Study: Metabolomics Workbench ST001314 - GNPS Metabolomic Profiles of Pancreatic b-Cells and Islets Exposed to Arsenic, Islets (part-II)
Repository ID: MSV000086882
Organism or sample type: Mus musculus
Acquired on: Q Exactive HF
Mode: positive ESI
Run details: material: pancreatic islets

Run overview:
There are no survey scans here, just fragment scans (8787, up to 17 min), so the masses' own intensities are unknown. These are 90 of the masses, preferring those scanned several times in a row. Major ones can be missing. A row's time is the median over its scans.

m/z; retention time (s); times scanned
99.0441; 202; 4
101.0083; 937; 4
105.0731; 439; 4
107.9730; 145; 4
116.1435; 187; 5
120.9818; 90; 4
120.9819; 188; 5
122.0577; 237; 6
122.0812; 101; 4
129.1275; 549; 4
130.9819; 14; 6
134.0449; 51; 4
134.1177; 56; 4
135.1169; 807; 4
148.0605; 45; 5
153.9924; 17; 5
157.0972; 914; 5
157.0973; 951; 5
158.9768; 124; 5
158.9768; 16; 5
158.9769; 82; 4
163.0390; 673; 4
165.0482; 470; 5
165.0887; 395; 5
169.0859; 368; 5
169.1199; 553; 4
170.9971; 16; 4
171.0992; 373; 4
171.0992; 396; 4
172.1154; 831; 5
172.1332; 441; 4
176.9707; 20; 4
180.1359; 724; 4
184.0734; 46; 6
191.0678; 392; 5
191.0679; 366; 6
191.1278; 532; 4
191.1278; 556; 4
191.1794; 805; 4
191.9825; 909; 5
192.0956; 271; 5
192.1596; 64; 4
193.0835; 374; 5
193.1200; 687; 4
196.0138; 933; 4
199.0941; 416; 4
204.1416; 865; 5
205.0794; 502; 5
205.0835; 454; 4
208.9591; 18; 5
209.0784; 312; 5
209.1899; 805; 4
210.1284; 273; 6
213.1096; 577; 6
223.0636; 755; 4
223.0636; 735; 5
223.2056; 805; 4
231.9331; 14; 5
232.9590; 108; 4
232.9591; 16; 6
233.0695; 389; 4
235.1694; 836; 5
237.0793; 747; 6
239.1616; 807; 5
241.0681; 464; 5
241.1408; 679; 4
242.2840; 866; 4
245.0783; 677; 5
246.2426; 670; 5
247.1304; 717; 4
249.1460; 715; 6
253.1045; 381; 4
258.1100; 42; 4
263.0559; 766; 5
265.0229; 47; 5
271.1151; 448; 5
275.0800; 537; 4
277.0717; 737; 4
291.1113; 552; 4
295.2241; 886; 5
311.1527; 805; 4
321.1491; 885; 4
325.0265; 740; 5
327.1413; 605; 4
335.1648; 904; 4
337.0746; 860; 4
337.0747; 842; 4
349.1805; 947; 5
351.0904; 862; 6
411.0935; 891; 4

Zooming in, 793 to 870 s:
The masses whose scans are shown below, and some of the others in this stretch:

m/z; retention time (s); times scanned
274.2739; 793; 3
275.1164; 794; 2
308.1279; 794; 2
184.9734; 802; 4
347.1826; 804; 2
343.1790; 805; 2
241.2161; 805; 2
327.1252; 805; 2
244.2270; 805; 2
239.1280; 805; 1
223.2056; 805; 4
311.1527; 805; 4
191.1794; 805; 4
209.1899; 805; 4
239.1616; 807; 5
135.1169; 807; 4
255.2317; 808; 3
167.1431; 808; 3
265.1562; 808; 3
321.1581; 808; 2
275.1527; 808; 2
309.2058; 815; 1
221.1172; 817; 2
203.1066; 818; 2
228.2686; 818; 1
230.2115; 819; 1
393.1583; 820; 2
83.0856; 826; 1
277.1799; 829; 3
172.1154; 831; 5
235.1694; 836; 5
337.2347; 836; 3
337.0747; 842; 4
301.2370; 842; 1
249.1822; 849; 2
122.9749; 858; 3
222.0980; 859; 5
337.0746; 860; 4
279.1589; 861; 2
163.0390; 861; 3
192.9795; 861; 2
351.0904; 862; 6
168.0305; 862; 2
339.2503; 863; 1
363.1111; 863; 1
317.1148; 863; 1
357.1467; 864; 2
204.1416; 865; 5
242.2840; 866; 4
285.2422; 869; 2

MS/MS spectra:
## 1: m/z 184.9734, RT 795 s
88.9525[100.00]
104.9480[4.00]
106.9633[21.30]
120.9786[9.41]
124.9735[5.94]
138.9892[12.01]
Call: Reads as inorganic or metal-containing ion.

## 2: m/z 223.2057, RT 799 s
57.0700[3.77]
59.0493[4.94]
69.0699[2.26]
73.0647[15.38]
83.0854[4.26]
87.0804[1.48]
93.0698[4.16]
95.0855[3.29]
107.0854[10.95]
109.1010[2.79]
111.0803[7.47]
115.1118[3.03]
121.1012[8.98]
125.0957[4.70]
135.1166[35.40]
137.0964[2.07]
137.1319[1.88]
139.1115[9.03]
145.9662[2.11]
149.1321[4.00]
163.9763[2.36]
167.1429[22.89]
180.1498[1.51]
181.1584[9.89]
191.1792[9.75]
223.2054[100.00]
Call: Composition C15H27O+; not identified further.
Annotated peaks: 223.2054 = C15H27O+ precursor; 191.1792 = C14H23+ (CH4O lost); 181.1584 = C12H21O+ (C3H6 lost); 167.1429 = C11H19O+ (C4H8 lost); 149.1321 = C11H17+ (C4H10O lost); 139.1115 = C9H15O+ (C6H12 lost); 137.1319 = C10H17+ (C5H10O lost); 137.0964 = C9H13O+ (C6H14 lost); 135.1166 = C10H15+ (C5H12O lost); 125.0957 = C8H13O+ (C7H14 lost); 121.1012 = C9H13+; 115.1118 = C7H15O+; 111.0803 = C7H11O+; 109.1010 = C8H13+; 107.0854 = C8H11+; 95.0855 = C7H11+; 93.0698 = C7H9+; 87.0804 = C5H11O+; 83.0854 = C6H11+; 73.0647 = C4H9O+; 69.0699 = C5H9+; 59.0493 = C3H7O+; 57.0700 = C4H9+

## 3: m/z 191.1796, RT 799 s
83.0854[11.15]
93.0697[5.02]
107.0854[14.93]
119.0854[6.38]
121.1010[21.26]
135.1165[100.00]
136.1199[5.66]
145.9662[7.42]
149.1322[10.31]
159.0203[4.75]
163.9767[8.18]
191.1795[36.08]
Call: Composition C14H23+; not identified further.
Annotated peaks: 191.1795 = C14H23+ precursor; 149.1322 = C11H17+ (C3H6 lost); 135.1165 = C10H15+ (C4H8 lost); 121.1010 = C9H13+ (C5H10 lost); 119.0854 = C9H11+ (C5H12 lost); 107.0854 = C8H11+ (C6H12 lost); 93.0697 = C7H9+ (C7H14 lost); 83.0854 = C6H11+
Ranked candidates for C14H24O [M+H-H2O]+: 0.04 CC(C)=CC1(O)C2(C)CCC(C2)C1(C)C; 0.04 2-methyl-4-(2,6,6-trimethylcyclohexen-1-yl)but-3-en-2-ol, CC1=C(C=CC(C)(C)O)C(C)(C)CCC1; 0.03 1,2,3,3,5,6-hexamethylbicyclo[2.2.2]oct-5-en-2-ol, CC1=C(C)C2(C)CCC1C(C)(C)C2(C)O; 0.89 not listed

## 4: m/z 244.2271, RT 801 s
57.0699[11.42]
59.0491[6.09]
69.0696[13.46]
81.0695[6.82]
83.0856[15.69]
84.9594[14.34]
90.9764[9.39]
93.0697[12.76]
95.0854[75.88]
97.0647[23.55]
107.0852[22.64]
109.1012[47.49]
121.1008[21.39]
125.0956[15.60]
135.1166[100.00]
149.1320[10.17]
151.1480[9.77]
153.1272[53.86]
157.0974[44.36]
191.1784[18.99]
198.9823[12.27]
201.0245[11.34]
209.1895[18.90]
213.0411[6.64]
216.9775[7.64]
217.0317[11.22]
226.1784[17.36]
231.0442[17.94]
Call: Ion C14H30NO2+, likely [M+NH4]+ of C14H26O2; structure open.
Annotated peaks: 209.1895 = C14H25O+ (H2O + NH3 lost); 191.1784 = C14H23+ (2 H2O + NH3 lost); 151.1480 = C11H19+; 149.1320 = C11H17+; 125.0956 = C8H13O+; 121.1008 = C9H13+; 109.1012 = C8H13+; 107.0852 = C8H11+; 97.0647 = C6H9O+; 95.0854 = C7H11+; 93.0697 = C7H9+; 83.0856 = C6H11+; 81.0695 = C6H9+; 69.0696 = C5H9+; 59.0491 = C3H7O+; 57.0699 = C4H9+
Ranked candidates for C14H26O2 [M+NH4]+: 0.10 2,4,7,9-Tetramethyl-5-decyne-4,7-diol, CC(C)CC(C)(O)C#CC(C)(O)CC(C)C; 0.07 2-methylpropyl dec-9-enoate, C=CCCCCCCCC(=O)OCC(C)C; 0.83 not listed

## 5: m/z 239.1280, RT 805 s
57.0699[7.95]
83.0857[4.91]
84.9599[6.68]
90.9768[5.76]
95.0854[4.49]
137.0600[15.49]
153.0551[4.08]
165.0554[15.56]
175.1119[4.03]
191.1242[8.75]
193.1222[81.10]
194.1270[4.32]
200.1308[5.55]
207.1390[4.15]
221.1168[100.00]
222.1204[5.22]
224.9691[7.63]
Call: Ion C13H19O4+, likely [M+H]+ of C13H18O4; structure open.
Annotated peaks: 221.1168 = C13H17O3+ (H2O lost); 193.1222 = C12H17O2+ (CH2O2 lost); 175.1119 = C12H15O+ (CH2O2 + H2O lost); 165.0554 = C9H9O3+ (C4H10O lost); 153.0551 = C8H9O3+ (C5H10O lost); 137.0600 = C8H9O2+; 95.0854 = C7H11+; 83.0857 = C6H11+; 57.0699 = C4H9+

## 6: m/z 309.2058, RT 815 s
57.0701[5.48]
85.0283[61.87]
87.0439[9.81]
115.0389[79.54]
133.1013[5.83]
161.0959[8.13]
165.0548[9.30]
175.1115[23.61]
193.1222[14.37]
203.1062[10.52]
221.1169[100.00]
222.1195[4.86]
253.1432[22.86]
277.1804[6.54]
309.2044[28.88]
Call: Composition C18H29O4+; not identified further.
Annotated peaks: 309.2044 = C18H29O4+ precursor; 277.1804 = C17H25O3+ (CH4O lost); 253.1432 = C14H21O4+ (C4H8 lost); 221.1169 = C13H17O3+ (C5H12O lost); 193.1222 = C12H17O2+; 175.1115 = C12H15O+; 165.0548 = C9H9O3+; 161.0959 = C11H13O+; 133.1013 = C10H13+; 115.0389 = C5H7O3+; 87.0439 = C4H7O2+; 85.0283 = C4H5O2+; 57.0701 = C4H9+

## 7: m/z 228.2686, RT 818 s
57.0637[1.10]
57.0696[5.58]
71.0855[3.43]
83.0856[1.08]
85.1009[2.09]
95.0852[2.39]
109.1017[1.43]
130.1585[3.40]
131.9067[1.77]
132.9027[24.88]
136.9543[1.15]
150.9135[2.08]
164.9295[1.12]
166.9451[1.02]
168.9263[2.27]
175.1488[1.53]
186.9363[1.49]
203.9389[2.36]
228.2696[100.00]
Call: Best ion formula, uncertain: C15H34N+.

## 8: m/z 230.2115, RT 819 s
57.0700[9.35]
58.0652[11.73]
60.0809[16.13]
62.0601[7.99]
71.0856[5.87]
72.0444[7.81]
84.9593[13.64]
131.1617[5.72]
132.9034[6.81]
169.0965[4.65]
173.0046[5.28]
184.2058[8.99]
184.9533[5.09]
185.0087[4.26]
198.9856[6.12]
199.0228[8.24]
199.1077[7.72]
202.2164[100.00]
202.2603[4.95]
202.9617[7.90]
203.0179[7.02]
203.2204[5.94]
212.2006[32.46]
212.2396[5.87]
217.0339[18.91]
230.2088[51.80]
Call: Composition C13H28NO2+; not identified further.
Annotated peaks: 230.2088 = C13H28NO2+ precursor; 212.2006 = C13H26NO+ (H2O lost); 202.2164 = C12H28NO+ (CO lost); 184.2058 = C12H26N+ (CH2O2 lost); 72.0444 = C3H6NO+; 71.0856 = C5H11+; 62.0601 = C2H8NO+; 60.0809 = C3H10N+; 58.0652 = C3H8N+; 57.0700 = C4H9+

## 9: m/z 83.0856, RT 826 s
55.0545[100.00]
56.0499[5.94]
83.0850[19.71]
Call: Composition C6H11+; not identified further.
Annotated peaks: 83.0850 = C6H11+ precursor; 55.0545 = C4H7+ (C2H4 lost)

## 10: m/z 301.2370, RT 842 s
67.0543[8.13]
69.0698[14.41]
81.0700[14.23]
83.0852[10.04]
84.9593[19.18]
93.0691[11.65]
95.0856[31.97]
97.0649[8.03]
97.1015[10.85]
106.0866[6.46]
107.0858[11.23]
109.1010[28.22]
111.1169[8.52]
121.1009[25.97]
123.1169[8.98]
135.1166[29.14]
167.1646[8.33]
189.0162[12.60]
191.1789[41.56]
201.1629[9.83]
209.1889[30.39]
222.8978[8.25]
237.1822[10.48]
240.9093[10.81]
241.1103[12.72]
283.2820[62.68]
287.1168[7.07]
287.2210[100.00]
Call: Ion C17H33O4+, likely [M+H]+ of C17H32O4; structure open.
Annotated peaks: 287.2210 = C16H31O4+ (CH2 lost); 209.1889 = C14H25O+ (C3H8O3 lost); 201.1629 = C15H21+; 191.1789 = C14H23+; 135.1166 = C10H15+; 123.1169 = C9H15+; 121.1009 = C9H13+; 111.1169 = C8H15+; 109.1010 = C8H13+; 107.0858 = C8H11+; 97.1015 = C7H13+; 97.0649 = C6H9O+; 95.0856 = C7H11+; 93.0691 = C7H9+; 83.0852 = C6H11+; 81.0700 = C6H9+; 69.0698 = C5H9+; 67.0543 = C5H7+

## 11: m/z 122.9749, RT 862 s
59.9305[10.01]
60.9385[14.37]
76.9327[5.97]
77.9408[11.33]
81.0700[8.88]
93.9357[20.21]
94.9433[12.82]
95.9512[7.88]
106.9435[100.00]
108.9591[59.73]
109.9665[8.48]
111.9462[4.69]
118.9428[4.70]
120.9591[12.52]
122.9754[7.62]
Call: Reads as inorganic or metal-containing ion.

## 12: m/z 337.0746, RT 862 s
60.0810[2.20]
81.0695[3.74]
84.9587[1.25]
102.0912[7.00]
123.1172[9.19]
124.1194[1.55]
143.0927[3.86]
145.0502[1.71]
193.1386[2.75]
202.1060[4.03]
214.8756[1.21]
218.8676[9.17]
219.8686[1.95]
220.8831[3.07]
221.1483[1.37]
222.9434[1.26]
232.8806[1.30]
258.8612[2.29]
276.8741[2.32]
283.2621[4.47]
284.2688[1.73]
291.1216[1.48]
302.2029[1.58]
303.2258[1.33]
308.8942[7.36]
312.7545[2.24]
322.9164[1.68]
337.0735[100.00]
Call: Formula: undetermined. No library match.

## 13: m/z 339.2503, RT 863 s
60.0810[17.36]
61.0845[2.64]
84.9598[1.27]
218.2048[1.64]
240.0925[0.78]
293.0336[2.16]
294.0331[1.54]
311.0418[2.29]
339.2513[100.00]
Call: Best ion formula, uncertain: C18H36NaO4+. This ion alone may not settle the call.

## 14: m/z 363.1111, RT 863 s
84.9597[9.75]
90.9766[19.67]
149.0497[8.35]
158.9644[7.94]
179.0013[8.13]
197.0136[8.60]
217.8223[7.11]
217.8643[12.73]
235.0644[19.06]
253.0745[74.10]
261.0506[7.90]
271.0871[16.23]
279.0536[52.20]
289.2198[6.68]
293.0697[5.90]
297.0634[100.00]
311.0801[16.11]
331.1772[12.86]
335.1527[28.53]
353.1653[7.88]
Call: Reads as metal adduct ion.

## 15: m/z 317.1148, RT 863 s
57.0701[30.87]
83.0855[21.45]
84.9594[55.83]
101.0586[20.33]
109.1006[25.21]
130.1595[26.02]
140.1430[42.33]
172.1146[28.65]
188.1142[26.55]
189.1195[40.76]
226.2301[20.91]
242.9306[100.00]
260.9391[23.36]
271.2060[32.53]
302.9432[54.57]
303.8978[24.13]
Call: Composition C16H22KO4+; not identified further. This ion alone may not settle the call.

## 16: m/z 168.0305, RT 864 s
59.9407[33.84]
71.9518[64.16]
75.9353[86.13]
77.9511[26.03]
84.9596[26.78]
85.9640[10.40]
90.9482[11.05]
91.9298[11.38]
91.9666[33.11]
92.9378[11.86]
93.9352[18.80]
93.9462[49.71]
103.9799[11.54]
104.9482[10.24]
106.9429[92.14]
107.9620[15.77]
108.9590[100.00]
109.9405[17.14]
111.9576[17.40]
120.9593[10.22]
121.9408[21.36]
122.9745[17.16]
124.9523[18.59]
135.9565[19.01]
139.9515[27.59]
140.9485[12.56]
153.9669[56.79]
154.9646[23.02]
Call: Reads as inorganic or metal-containing ion.

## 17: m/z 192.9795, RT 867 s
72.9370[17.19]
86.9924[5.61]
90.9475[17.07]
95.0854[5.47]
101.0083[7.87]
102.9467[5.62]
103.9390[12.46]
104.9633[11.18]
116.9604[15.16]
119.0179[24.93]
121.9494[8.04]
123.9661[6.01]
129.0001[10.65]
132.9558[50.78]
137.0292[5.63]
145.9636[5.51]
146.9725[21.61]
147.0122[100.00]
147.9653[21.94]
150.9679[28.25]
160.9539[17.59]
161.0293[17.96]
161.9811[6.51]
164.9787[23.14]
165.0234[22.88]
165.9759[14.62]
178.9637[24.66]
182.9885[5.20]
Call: Reads as inorganic or metal-containing ion.

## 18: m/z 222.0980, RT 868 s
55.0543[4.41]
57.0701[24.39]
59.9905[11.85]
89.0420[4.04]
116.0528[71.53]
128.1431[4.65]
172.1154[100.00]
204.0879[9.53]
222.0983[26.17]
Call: Tentatively hydroxy N,N-dibutylcarbamodithioate, CCCCN(CCCC)C(=S)SO (C9H19NOS2, [M+H]+).
Annotated peaks: 222.0983 = C9H20NOS2+ precursor; 204.0879 = C9H18NS2+ (H2O lost); 172.1154 = C9H18NS+ (H2OS lost); 128.1431 = C8H18N+ (CH2OS2 lost); 116.0528 = C5H10NS+; 89.0420 = C4H9S+; 59.9905 = CH2NS+; 57.0701 = C4H9+; 55.0543 = C4H7+
Ranked candidates for C9H19NOS2 [M+H]+: 0.60 hydroxy N,N-dibutylcarbamodithioate, CCCCN(CCCC)C(=S)SO; 0.40 not listed

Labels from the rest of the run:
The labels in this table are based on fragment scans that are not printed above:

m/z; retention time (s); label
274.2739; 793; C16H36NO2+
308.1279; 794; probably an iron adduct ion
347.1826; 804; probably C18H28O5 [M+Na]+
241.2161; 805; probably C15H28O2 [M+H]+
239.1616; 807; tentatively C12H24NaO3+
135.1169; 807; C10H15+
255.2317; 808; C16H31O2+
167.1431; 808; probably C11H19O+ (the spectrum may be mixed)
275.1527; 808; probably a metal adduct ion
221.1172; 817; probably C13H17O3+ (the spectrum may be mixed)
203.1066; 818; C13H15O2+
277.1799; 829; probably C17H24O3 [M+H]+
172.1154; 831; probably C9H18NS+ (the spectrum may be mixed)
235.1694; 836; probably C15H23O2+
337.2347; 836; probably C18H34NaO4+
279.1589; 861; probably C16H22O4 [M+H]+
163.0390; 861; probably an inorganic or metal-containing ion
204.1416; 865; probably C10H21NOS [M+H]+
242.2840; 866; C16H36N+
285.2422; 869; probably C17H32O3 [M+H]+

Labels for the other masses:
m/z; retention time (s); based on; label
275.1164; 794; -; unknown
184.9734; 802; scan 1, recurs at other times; probably an inorganic or metal-containing ion (perhaps background, or a peak's tail)
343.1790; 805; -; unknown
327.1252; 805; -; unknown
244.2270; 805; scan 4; probably C14H26O2 [M+NH4]+
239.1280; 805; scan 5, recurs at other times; probably C13H18O4 [M+H]+ (perhaps background, or a peak's tail)
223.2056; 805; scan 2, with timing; probably [M+H-H2O]+ of the molecule that gives 241.2161 (C15H28O2)
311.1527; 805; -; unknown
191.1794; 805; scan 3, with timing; probably [M+H-2H2O]+ of the molecule that gives 244.2270 (C14H26O2)
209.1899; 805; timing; probably [M+H-H2O]+ of the molecule that gives 244.2270 (C14H26O2)
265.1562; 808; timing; probably [M+K]+ of the molecule that gives 244.2270 (C14H26O2)
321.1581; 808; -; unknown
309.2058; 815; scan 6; C18H29O4+
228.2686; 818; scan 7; tentatively C15H34N+
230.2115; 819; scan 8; C13H28NO2+
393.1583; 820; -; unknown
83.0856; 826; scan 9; C6H11+
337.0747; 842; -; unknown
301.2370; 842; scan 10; probably C17H32O4 [M+H]+
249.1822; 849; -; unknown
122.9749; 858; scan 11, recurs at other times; probably an inorganic or metal-containing ion (perhaps background, or a peak's tail)
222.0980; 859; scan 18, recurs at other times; tentatively hydroxy N,N-dibutylcarbamodithioate, C9H19NOS2 [M+H]+, usually a lab contaminant (perhaps background, or a peak's tail)
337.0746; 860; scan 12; unknown
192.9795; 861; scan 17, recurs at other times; probably an inorganic or metal-containing ion (perhaps background, or a peak's tail)
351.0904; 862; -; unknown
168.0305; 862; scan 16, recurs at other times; probably an inorganic or metal-containing ion (perhaps background, or a peak's tail)
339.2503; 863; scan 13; tentatively C18H36NaO4+
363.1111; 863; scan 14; probably a metal adduct ion
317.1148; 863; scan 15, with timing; probably [M+K]+ of the molecule that gives 279.1589 (C16H22O4)
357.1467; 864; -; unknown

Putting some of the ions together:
- At 805 s, 2 masses probably come from one molecule, C15H28O2: 241.2161 [M+H]+ and 223.2056 [M+H-H2O]+.
- At 805 s, 4 masses probably come from one molecule, C14H26O2: 244.2270 [M+NH4]+, 265.1562 [M+K]+, 209.1899 [M+H-H2O]+ and 191.1794 [M+H-2H2O]+.
- At 861 s, 2 masses probably come from one molecule, C16H22O4: 279.1589 [M+H]+ and 317.1148 [M+K]+.